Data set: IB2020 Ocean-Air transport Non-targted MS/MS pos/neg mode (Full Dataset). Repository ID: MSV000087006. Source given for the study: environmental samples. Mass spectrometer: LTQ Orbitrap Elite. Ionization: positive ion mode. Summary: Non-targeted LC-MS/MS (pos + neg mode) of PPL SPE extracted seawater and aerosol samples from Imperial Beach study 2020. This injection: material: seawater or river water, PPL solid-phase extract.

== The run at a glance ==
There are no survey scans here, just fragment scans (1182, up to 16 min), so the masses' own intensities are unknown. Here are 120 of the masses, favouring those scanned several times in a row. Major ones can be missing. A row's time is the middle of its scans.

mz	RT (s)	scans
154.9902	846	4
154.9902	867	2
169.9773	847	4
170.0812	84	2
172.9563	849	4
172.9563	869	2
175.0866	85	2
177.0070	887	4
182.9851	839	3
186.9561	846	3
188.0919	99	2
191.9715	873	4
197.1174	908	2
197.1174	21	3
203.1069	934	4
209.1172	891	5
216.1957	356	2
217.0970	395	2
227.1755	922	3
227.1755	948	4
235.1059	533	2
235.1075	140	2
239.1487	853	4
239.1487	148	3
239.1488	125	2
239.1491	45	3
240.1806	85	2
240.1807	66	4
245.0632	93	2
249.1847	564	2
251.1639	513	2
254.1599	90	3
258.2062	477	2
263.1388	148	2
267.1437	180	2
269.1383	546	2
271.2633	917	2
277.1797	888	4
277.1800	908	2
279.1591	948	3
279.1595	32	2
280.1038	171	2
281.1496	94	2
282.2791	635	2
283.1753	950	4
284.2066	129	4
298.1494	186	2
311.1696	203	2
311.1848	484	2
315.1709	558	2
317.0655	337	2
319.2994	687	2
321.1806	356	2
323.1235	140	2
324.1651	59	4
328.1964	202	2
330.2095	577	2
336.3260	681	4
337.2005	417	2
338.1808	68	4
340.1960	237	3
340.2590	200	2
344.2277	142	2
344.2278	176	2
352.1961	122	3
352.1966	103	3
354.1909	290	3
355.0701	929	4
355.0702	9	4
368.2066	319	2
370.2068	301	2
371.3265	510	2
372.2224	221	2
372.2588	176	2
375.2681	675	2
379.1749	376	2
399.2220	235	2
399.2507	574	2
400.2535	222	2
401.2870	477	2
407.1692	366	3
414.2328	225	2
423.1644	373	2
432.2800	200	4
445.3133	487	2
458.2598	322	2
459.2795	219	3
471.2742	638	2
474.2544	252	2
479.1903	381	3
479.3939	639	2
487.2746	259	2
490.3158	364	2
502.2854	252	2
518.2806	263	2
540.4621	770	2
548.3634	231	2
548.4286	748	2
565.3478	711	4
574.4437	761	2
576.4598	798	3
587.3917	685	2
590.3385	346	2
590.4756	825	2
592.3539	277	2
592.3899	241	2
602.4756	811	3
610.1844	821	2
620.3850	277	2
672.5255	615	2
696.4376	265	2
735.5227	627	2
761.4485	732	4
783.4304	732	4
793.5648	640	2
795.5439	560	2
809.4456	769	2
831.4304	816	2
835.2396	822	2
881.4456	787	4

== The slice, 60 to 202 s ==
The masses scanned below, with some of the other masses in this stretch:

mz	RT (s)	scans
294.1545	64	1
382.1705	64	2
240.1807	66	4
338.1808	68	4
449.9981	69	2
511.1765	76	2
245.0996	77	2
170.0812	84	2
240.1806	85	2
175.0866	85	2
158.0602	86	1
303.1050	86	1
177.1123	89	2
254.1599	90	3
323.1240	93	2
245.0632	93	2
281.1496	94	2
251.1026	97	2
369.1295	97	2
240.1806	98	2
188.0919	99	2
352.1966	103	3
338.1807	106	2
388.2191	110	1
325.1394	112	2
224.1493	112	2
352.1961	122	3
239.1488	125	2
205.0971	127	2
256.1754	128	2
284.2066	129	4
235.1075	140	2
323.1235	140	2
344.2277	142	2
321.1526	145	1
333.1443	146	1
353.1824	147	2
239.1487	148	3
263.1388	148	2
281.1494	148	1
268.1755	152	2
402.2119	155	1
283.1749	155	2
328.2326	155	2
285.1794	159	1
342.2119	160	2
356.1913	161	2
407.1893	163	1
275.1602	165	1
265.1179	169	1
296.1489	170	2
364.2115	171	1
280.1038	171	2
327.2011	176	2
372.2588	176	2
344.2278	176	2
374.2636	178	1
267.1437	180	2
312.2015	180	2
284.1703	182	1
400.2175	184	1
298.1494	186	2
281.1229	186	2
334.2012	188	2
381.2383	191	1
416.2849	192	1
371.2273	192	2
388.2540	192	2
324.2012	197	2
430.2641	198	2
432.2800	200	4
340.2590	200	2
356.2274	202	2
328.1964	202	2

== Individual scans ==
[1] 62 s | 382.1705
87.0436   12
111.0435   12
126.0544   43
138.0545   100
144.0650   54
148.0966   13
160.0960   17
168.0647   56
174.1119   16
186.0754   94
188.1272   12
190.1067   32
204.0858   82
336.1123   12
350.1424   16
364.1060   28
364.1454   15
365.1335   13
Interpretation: Likely formula C15H27NO10 ([M+H]+, ion C15H28NO10+). Confidence 0.94. Likely class: Organooxygen compounds.
Annotated peaks: 350.1424: C14H24NO9+ (loss of CH4O) | 204.0858: C8H14NO5+ (loss of C7H14O5) | 190.1067: C8H16NO4+ (loss of C7H12O6) | 188.1272: C9H18NO3+ (loss of C6H10O7) | 186.0754: C8H12NO4+ (loss of C7H16O6) | 174.1119: C8H16NO3+ | 168.0647: C8H10NO3+ | 160.0960: C7H14NO3+ | 148.0966: C6H14NO3+ | 144.0650: C6H10NO3+ | 138.0545: C7H8NO2+ | 126.0544: C6H8NO2+ | 111.0435: C6H7O2+ | 87.0436: C4H7O2+

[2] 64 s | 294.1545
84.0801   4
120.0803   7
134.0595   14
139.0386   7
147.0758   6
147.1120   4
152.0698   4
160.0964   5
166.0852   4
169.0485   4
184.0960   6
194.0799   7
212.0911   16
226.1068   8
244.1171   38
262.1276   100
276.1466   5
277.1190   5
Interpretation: Likely formula C12H23NO7 ([M+H]+, ion C12H24NO7+). Confidence 0.84.
Candidates for C12H23NO7 [M+H]+, with the chance of each: 0.08 COC1OC(C)C(NC(=O)C(O)CCO)C(O)C1OC | 0.07 COC1OC(CO)C(O)C(O)C1CC1NCC(O)C1O | 0.85 none of these
Annotated peaks: 262.1276: C11H20NO6+ (loss of CH4O) | 244.1171: C11H18NO5+ | 226.1068: C11H16NO4+ | 212.0911: C10H14NO4+ | 194.0799: C10H12NO3+ | 184.0960: C9H14NO3+ | 160.0964: C7H14NO3+ (loss of C5H10O4) | 152.0698: C8H10NO2+ | 139.0386: C7H7O3+ | 134.0595: C8H8NO+ | 120.0803: C8H10N+

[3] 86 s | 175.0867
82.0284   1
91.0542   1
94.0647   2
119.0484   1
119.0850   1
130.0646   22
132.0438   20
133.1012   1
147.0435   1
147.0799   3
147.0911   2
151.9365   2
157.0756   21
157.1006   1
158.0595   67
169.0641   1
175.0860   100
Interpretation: Ion formula C10H11N2O+; adduct and structure open. Confidence 1.00.
Annotated peaks: 175.0860: precursor | 158.0595: C10H8NO+ (loss of NH3) | 157.0756: C10H9N2+ (loss of H2O) | 132.0438: C8H6NO+ (loss of C2H5N) | 130.0646: C9H8N+ (loss of CH3NO)

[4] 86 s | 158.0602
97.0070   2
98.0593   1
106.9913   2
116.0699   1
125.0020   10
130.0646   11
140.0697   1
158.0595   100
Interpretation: [M+H-H2O]+ of C10H9NO2, probably Indole-3-acetic acid, O=C(O)Cc1c[nH]c2ccccc12.

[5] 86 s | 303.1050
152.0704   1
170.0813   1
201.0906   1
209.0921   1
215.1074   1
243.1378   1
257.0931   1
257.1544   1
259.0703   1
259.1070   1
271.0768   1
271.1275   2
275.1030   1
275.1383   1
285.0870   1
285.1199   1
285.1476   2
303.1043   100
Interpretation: Precursor loses CH4O to 271.0768. Low-mass fragments fit 152.0704 C8H10NO2+.

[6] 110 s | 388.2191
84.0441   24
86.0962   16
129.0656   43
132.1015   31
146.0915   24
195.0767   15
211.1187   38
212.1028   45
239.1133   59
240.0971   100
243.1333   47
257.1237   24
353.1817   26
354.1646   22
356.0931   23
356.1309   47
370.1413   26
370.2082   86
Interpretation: Likely formula C16H29N5O6 ([M+H]+, ion C16H30N5O6+). Confidence 0.95.
Candidates for C16H29N5O6 [M+H]+, with the chance of each: 0.28 Gln-Gln-Leu, CC(C)CC(NC(=O)C(CCC(N)=O)NC(=O)C(N)CCC(N)=O)C(=O)O | 0.15 Gln-Gln-Ile, CCC(C)C(NC(=O)C(CCC(N)=O)NC(=O)C(N)CCC(N)=O)C(=O)O | 0.57 none of these
Annotated peaks: 257.1237: C10H17N4O4+ (loss of C6H13NO2) | 243.1333: C11H19N2O4+ (loss of C5H11N3O2) | 240.0971: C10H14N3O4+ (loss of C6H16N2O2) | 239.1133: C10H15N4O3+ (loss of C6H15NO3) | 212.1028: C9H14N3O3+ (loss of C7H16N2O3) | 211.1187: C9H15N4O2+ (loss of C7H15NO4) | 146.0915: C5H12N3O2+ | 132.1015: C6H14NO2+ | 129.0656: C5H9N2O2+ | 86.0962: C5H12N+ | 84.0441: C4H6NO+

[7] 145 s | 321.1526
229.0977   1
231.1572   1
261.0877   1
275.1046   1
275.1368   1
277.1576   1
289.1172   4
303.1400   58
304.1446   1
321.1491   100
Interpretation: Tentative composition C17H22NO5+. What was isolated is the M+1 isotope of that ion.

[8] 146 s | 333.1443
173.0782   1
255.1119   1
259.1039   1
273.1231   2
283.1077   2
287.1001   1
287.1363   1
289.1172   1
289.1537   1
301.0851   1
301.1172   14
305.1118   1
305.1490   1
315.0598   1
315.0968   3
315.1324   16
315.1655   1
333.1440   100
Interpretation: Likely formula C17H20N2O5 ([M+H]+, ion C17H21N2O5+). Confidence 0.86.
Annotated peaks: 333.1440: precursor | 315.1324: C17H19N2O4+ (loss of H2O) | 305.1490: C16H21N2O4+ (loss of CO) | 305.1118: C15H17N2O5+ (loss of C2H4) | 301.1172: C16H17N2O4+ (loss of CH4O) | 289.1537: C16H21N2O3+ (loss of CO2) | 289.1172: C15H17N2O4+ (loss of C2H4O) | 273.1231: C15H17N2O3+ (loss of C2H4O2) | 255.1119: C15H15N2O2+ (loss of C2H6O3)

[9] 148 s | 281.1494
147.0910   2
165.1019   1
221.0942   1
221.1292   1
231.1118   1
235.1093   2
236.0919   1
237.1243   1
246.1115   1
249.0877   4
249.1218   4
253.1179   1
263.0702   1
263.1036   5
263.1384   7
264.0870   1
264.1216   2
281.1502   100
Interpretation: Precursor loses NH3 to 264.1216, H2O to 263.1384, C2H4 to 253.1179, CH4O to 249.1218. Low-mass fragments fit 165.1019 C9H13N2O+, 147.0910 C9H11N2+.

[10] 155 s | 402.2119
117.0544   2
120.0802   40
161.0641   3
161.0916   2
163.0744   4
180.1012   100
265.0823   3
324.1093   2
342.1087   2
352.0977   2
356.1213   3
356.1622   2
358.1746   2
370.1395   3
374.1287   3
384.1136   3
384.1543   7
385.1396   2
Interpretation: Tentative formulas, best first: C19H32NO8+, score 0.58. Low-mass fragments fit 120.0802 C8H10N+. Often a marker: 120.0802 (phenylalanine immonium); isomers are possible.

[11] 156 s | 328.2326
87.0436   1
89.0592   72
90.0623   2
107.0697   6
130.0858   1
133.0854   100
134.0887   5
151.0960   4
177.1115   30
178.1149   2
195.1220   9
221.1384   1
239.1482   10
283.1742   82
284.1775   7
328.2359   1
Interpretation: Tentatively CCOCCOCCOCCOCCOCCOCCO (C14H30O7, [M+NH4]+). Confidence 0.63. Likely class: Organooxygen compounds.
Candidates for C14H30O7 [M+NH4]+, with the chance of each: 0.63 CCOCCOCCOCCOCCOCCOCCO | 0.37 none of these
Annotated peaks: 283.1742: C12H27O7+ (loss of C2H7N) | 239.1482: C10H23O6+ (loss of C4H11NO) | 195.1220: C8H19O5+ (loss of C6H15NO2) | 177.1115: C8H17O4+ | 133.0854: C6H13O3+ | 107.0697: C4H11O3+ | 89.0592: C4H9O2+

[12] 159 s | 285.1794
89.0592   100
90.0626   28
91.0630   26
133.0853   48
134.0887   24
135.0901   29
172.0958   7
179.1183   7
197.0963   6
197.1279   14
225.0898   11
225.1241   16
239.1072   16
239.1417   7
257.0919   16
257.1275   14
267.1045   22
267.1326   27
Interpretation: Low-mass fragments fit 172.0958 C8H14NO3+, 133.0853 C6H13O3+, 89.0592 C4H9O2+. Often a marker: 133.0853 (polyethylene glycol unit), 89.0592 (polyethylene glycol unit); isomers are possible.

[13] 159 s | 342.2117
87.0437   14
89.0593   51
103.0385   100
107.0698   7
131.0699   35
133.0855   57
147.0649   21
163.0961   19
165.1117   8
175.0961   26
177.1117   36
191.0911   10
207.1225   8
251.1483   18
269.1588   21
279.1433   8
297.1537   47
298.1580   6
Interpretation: Tentatively CCOC(=O)COCCOCCOCCOCCOCCO or a related isomer (C14H28O8, [M+NH4]+). Confidence 0.51.
Candidates for C14H28O8 [M+NH4]+, with the chance of each: 0.42 CCOC(=O)COCCOCCOCCOCCOCCO | 0.58 none of these
Annotated peaks: 297.1537: C12H25O8+ (loss of C2H7N) | 279.1433: C12H23O7+ | 269.1588: C11H25O7+ (loss of C3H7NO) | 251.1483: C11H23O6+ (loss of C3H9NO2) | 207.1225: C9H19O5+ (loss of C5H13NO3) | 177.1117: C8H17O4+ (loss of C6H15NO4) | 175.0961: C8H15O4+ | 165.1117: C7H17O4+ (loss of C7H15NO4) | 163.0961: C7H15O4+ (loss of C7H17NO4) | 147.0649: C6H11O4+ | 133.0855: C6H13O3+ | 131.0699: C6H11O3+ | 107.0698: C4H11O3+ | 103.0385: C4H7O3+ | 89.0593: C4H9O2+ | 87.0437: C4H7O2+

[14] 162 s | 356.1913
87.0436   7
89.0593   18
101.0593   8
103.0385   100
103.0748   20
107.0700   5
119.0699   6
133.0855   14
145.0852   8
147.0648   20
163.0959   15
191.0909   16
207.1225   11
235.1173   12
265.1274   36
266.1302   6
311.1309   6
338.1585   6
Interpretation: Likely formula C14H26O9 ([M+NH4]+, ion C14H30NO9+). Confidence 0.76.
Candidates for C14H26O9 [M+NH4]+, with the chance of each: 0.21 CCOC(=O)COCCOCCOCCOCCOCC(=O)O | 0.79 none of these
Annotated peaks: 265.1274: C11H21O7+ (loss of C3H9NO2) | 235.1173: C10H19O6+ (loss of C4H11NO3) | 207.1225: C9H19O5+ (loss of C5H11NO4) | 191.0909: C8H15O5+ (loss of C6H15NO4) | 163.0959: C7H15O4+ (loss of C7H15NO5) | 147.0648: C6H11O4+ | 145.0852: C7H13O3+ | 133.0855: C6H13O3+ | 119.0699: C5H11O3+ | 107.0700: C4H11O3+ | 103.0748: C5H11O2+ | 103.0385: C4H7O3+ | 101.0593: C5H9O2+ | 89.0593: C4H9O2+ | 87.0436: C4H7O2+

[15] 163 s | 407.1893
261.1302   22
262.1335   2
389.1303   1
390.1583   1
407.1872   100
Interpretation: Likely formula C16H32O10 ([M+Na]+, ion C16H32NaO10+). Confidence 0.88.
Candidates for C16H32O10 [M+Na]+, with the chance of each: 0.11 CC1OC(OCCOCCOCCOCCOCCO)C(O)C(O)C1O (in silico) | 0.89 none of these
Annotated peaks: 407.1872: precursor | 261.1302: C10H22NaO6+ (loss of C6H10O4)

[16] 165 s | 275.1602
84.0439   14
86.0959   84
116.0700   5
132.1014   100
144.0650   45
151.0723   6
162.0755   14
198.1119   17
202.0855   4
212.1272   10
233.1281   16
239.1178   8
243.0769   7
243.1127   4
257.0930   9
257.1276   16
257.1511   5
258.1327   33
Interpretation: Level 3: related to the [M+H]+ ion of gamma-Glutamylleucine, CC(C)CC(N=C(O)CCC(N)C(=O)O)C(=O)O, with +CH2 (+14.0157 Da). Likely C12H22N2O5, observed as [M+H]+. The formula is firmer than the structure.
Annotated peaks: 258.1327: C12H20NO5+ (loss of NH3) | 212.1272: C11H18NO3+ (loss of CH5NO2) | 198.1119: C10H16NO3+ (loss of C2H7NO2) | 144.0650: C6H10NO3+ (loss of C6H13NO2) | 132.1014: C6H14NO2+ (loss of C6H9NO3) | 116.0700: C5H10NO2+ (loss of C7H13NO3) | 86.0959: C5H12N+ (loss of C7H11NO5) | 84.0439: C4H6NO+ (loss of C8H17NO4)

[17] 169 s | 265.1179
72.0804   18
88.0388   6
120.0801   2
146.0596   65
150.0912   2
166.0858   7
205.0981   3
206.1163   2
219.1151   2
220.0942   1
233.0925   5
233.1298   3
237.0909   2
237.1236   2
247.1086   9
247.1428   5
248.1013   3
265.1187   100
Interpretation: Likely formula C13H16N2O4 ([M+H]+, ion C13H17N2O4+). Confidence 0.78.
Annotated peaks: 265.1187: precursor | 166.0858: C9H12NO2+ (loss of C4H5NO2) | 146.0596: C9H8NO+ (loss of C4H9NO3) | 88.0388: C3H6NO2+ (loss of C10H11NO2) | 72.0804: C4H10N+ (loss of C9H7NO4)

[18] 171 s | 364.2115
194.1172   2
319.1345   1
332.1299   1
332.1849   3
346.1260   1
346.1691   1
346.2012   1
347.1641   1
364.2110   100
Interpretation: Tentative composition C20H30NO5+. Confidence 0.68.
Annotated peaks: 364.2110: precursor | 332.1849: C19H26NO4+ (loss of CH4O) | 194.1172: C11H16NO2+ (loss of C9H14O3)

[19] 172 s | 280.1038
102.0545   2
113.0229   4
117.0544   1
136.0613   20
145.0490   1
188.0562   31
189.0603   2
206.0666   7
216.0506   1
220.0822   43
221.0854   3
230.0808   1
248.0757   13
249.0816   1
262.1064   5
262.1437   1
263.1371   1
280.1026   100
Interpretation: Likely formula C11H13N5O4 ([M+H]+, ion C11H14N5O4+). Confidence 0.95. Likely class: Carboxylic acids and derivatives.
Candidates for C11H13N5O4 [M+H]+, with the chance of each: 0.17 COC(=O)CC(Nc1ncnc2nc[nH]c12)C(=O)OC (in silico) | 0.83 none of these
Annotated peaks: 280.1026: precursor | 220.0822: C9H10N5O2+ (loss of C2H4O2) | 206.0666: C8H8N5O2+ (loss of C3H6O2) | 188.0562: C8H6N5O+ (loss of C3H8O3) | 136.0613: C5H6N5+ (loss of C6H8O4) | 113.0229: C5H5O3+ (loss of C6H9N5O) | 102.0545: C4H8NO2+ (loss of C7H6N4O2)

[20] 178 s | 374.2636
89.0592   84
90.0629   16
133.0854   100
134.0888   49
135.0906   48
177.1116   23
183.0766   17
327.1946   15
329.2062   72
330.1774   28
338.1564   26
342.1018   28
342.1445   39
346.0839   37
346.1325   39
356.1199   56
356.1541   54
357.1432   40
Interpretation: Low-mass fragments fit 135.0906 C8H11N2+, 133.0854 C6H13O3+, 89.0592 C4H9O2+. Often a marker: 133.0854 (polyethylene glycol unit), 89.0592 (polyethylene glycol unit); isomers are possible.

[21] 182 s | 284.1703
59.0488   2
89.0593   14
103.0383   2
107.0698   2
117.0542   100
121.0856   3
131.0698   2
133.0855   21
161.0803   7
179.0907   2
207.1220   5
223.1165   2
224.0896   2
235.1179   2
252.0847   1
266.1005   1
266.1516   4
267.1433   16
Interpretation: Tentatively COC(=O)COCCOCCOCCOCCO (C11H22O7, [M+NH4]+). Confidence 0.69. Likely class: Carboxylic acids and derivatives.
Candidates for C11H22O7 [M+NH4]+, with the chance of each: 0.69 COC(=O)COCCOCCOCCOCCO | 0.31 none of these
Annotated peaks: 267.1433: C11H23O7+ (loss of NH3) | 207.1220: C9H19O5+ (loss of C2H7NO2) | 133.0855: C6H13O3+ (loss of C5H13NO4) | 117.0542: C5H9O3+ | 89.0593: C4H9O2+ (loss of C7H17NO5)

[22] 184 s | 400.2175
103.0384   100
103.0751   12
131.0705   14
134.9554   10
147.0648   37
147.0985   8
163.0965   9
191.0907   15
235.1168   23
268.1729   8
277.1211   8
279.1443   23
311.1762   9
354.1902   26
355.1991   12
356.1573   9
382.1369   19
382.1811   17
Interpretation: Tentative formulas, best first: C16H34NO10+, score 0.19. Low-mass fragments fit 147.0648 C6H11O4+, 103.0751 C5H11O2+, 103.0384 C4H7O3+.

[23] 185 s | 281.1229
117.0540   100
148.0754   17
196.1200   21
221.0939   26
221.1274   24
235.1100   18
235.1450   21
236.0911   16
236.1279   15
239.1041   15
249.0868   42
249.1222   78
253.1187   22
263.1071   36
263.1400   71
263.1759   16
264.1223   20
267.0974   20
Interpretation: Ion formula C11H21O8+; adduct and structure open. This scan alone may not settle the call.

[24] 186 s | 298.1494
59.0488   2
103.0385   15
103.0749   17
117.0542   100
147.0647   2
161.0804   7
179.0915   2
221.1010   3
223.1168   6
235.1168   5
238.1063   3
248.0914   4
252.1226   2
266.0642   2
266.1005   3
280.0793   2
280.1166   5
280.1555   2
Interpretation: Tentatively COC(=O)COCCOCCOCCOCC(=O)O (C11H20O8, [M+NH4]+). Confidence 0.56. Likely class: Carboxylic acids and derivatives.
Candidates for C11H20O8 [M+NH4]+, with the chance of each: 0.56 COC(=O)COCCOCCOCCOCC(=O)O | 0.44 none of these
Annotated peaks: 235.1168: C10H19O6+ (loss of CH5NO2) | 223.1168: C9H19O6+ (loss of C2H5NO2) | 161.0804: C7H13O4+ (loss of C4H11NO4) | 117.0542: C5H9O3+ (loss of C6H15NO5) | 103.0749: C5H11O2+ (loss of C6H13NO6) | 103.0385: C4H7O3+ (loss of C7H17NO5)

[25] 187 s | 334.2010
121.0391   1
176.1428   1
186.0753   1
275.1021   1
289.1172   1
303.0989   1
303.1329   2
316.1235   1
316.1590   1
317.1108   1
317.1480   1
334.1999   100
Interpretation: Ion formula C19H28NO4+; adduct and structure open. This scan alone may not settle the call.

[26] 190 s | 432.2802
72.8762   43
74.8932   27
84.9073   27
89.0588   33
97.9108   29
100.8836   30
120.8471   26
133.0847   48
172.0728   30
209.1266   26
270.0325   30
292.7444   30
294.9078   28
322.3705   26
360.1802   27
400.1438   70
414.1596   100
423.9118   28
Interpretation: Tentative composition C18H42NO10+. This scan alone may not settle the call.

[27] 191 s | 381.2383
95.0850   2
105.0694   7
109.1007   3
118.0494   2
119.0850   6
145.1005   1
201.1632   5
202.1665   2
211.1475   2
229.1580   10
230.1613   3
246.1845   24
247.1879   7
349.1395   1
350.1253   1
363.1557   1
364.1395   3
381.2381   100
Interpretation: Tentative composition C20H33N2O5+. Another ion of the same compound would help confirm this. Confidence 0.50.
Annotated peaks: 381.2381: precursor | 246.1845: C16H24NO+ (loss of C4H9NO4) | 229.1580: C16H21O+ (loss of C4H12N2O4) | 201.1632: C15H21+ (loss of C5H12N2O5) | 145.1005: C11H13+ | 119.0850: C9H11+ | 118.0494: C4H8NO3+ | 109.1007: C8H13+ | 105.0694: C8H9+ | 95.0850: C7H11+

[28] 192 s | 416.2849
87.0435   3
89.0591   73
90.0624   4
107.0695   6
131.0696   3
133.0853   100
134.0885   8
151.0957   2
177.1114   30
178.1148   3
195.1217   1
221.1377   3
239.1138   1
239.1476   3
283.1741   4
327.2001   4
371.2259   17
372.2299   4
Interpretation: Likely formula C18H38O9 ([M+NH4]+, ion C18H42NO9+). Confidence 0.84. Likely class: Organooxygen compounds.
Candidates for C18H38O9 [M+NH4]+, with the chance of each: 0.41 3,6,9,12,15,18,21,24-octaoxahexacosan-1-ol, CCOCCOCCOCCOCCOCCOCCOCCOCCO | 0.59 none of these
Annotated peaks: 371.2259: C16H35O9+ (loss of C2H7N) | 327.2001: C14H31O8+ (loss of C4H11NO) | 283.1741: C12H27O7+ (loss of C6H15NO2) | 177.1114: C8H17O4+ | 133.0853: C6H13O3+ | 107.0695: C4H11O3+ | 89.0591: C4H9O2+

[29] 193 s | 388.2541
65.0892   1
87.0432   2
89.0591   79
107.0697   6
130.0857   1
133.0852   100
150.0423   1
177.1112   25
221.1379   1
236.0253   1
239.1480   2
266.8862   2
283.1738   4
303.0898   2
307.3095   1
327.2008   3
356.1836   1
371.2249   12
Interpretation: [M+NH4]+ of C16H34O9, probably Octaethylene glycol, OCCOCCOCCOCCOCCOCCOCCOCCO. Confidence 0.89. Likely class: Organooxygen compounds.
Candidates for C16H34O9 [M+NH4]+, with the chance of each: 0.89 Octaethylene glycol, OCCOCCOCCOCCOCCOCCOCCOCCO | 0.11 none of these
Annotated peaks: 371.2249: C16H35O9+ (loss of NH3) | 177.1112: C8H17O4+ | 133.0852: C6H13O3+ | 107.0697: C4H11O3+ | 89.0591: C4H9O2+

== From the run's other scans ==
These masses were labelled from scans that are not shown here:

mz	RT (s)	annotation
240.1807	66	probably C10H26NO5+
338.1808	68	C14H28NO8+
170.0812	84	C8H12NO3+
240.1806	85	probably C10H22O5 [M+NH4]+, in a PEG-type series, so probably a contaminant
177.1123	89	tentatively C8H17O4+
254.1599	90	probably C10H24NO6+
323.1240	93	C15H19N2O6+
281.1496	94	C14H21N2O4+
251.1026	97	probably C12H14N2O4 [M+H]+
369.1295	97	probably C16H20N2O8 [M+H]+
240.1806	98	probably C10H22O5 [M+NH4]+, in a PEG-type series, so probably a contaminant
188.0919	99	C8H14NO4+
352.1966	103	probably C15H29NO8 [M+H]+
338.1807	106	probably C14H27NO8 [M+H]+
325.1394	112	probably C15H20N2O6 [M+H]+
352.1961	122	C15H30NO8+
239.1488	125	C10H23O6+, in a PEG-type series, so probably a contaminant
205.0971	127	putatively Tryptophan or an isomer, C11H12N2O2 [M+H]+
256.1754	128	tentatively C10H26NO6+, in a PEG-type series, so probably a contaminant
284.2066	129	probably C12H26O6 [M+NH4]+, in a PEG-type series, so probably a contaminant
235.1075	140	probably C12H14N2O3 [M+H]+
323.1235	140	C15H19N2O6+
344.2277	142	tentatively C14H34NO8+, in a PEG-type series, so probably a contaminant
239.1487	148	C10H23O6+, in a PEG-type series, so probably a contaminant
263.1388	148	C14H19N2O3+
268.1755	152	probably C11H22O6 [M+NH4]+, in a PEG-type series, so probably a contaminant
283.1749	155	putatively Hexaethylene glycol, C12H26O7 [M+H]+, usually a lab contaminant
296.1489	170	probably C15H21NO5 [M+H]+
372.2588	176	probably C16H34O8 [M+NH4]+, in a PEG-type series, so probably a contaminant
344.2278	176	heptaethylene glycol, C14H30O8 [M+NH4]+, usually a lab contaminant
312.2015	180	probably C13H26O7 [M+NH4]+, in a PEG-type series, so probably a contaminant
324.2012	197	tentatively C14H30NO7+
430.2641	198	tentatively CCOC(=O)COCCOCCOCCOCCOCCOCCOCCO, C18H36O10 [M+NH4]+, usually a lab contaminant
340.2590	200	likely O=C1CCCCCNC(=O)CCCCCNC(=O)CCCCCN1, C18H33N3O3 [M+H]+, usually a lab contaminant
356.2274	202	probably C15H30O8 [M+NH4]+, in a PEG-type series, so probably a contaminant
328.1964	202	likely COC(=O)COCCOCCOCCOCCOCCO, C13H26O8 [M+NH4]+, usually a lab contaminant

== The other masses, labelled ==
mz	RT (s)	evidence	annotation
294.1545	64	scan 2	probably C12H23NO7 [M+H]+
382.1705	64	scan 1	probably C15H27NO10 [M+H]+
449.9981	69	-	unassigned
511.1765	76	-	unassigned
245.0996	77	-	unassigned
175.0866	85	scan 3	C10H11N2O+
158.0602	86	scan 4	likely Indole-3-acetic acid, C10H9NO2 [M+H-H2O]+
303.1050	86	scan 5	unassigned
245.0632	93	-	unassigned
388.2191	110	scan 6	probably C16H29N5O6 [M+H]+
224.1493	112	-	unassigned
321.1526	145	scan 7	perhaps an isotope peak of C17H22NO5+
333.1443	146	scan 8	probably C17H20N2O5 [M+H]+
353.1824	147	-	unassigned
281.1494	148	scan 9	unassigned
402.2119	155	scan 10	unassigned
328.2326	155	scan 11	tentatively CCOCCOCCOCCOCCOCCOCCO, C14H30O7 [M+NH4]+, usually a lab contaminant
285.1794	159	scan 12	unassigned
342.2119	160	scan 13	tentatively CCOC(=O)COCCOCCOCCOCCOCCO or an isomer, C14H28O8 [M+NH4]+, usually a lab contaminant
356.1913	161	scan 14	probably C14H26O9 [M+NH4]+
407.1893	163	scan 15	probably C16H32O10 [M+Na]+
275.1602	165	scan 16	probably C12H22N2O5 [M+H]+
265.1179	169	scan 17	probably C13H16N2O4 [M+H]+
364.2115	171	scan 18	tentatively C20H30NO5+
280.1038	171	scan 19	probably C11H13N5O4 [M+H]+
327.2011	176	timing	probably [M+H]+ of the molecule that gives 344.2278 (heptaethylene glycol), usually a lab contaminant
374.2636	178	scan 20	unassigned
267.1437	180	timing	probably [M+H]+ of the molecule that gives 284.1703 (tentatively COC(=O)COCCOCCOCCOCCO), usually a lab contaminant
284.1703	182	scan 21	tentatively COC(=O)COCCOCCOCCOCCO, C11H22O7 [M+NH4]+, usually a lab contaminant
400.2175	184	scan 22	unassigned
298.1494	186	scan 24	tentatively COC(=O)COCCOCCOCCOCC(=O)O, C11H20O8 [M+NH4]+, usually a lab contaminant
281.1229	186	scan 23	probably C11H21O8+
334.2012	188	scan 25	probably C19H28NO4+
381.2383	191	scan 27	tentatively C20H33N2O5+
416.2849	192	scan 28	probably C18H38O9 [M+NH4]+, in a PEG-type series, so probably a contaminant
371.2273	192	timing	probably [M+H]+ of the molecule that gives 388.2540 (likely Octaethylene glycol), usually a lab contaminant
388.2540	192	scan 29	likely Octaethylene glycol, C16H34O9 [M+NH4]+, usually a lab contaminant
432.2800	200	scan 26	tentatively C18H42NO10+, in a PEG-type series, so probably a contaminant

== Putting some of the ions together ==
- At 176 s, 2 masses probably come from one molecule, heptaethylene glycol (C14H30O8), usually a lab contaminant: 344.2278 [M+NH4]+ and 327.2011 [M+H]+.
- At 182 s, 2 masses probably come from one molecule, tentatively COC(=O)COCCOCCOCCOCCO (C11H22O7), usually a lab contaminant: 284.1703 [M+NH4]+ and 267.1437 [M+H]+.
- At 192 s, 2 masses probably come from one molecule, likely Octaethylene glycol (C16H34O9), usually a lab contaminant: 388.2540 [M+NH4]+ and 371.2273 [M+H]+.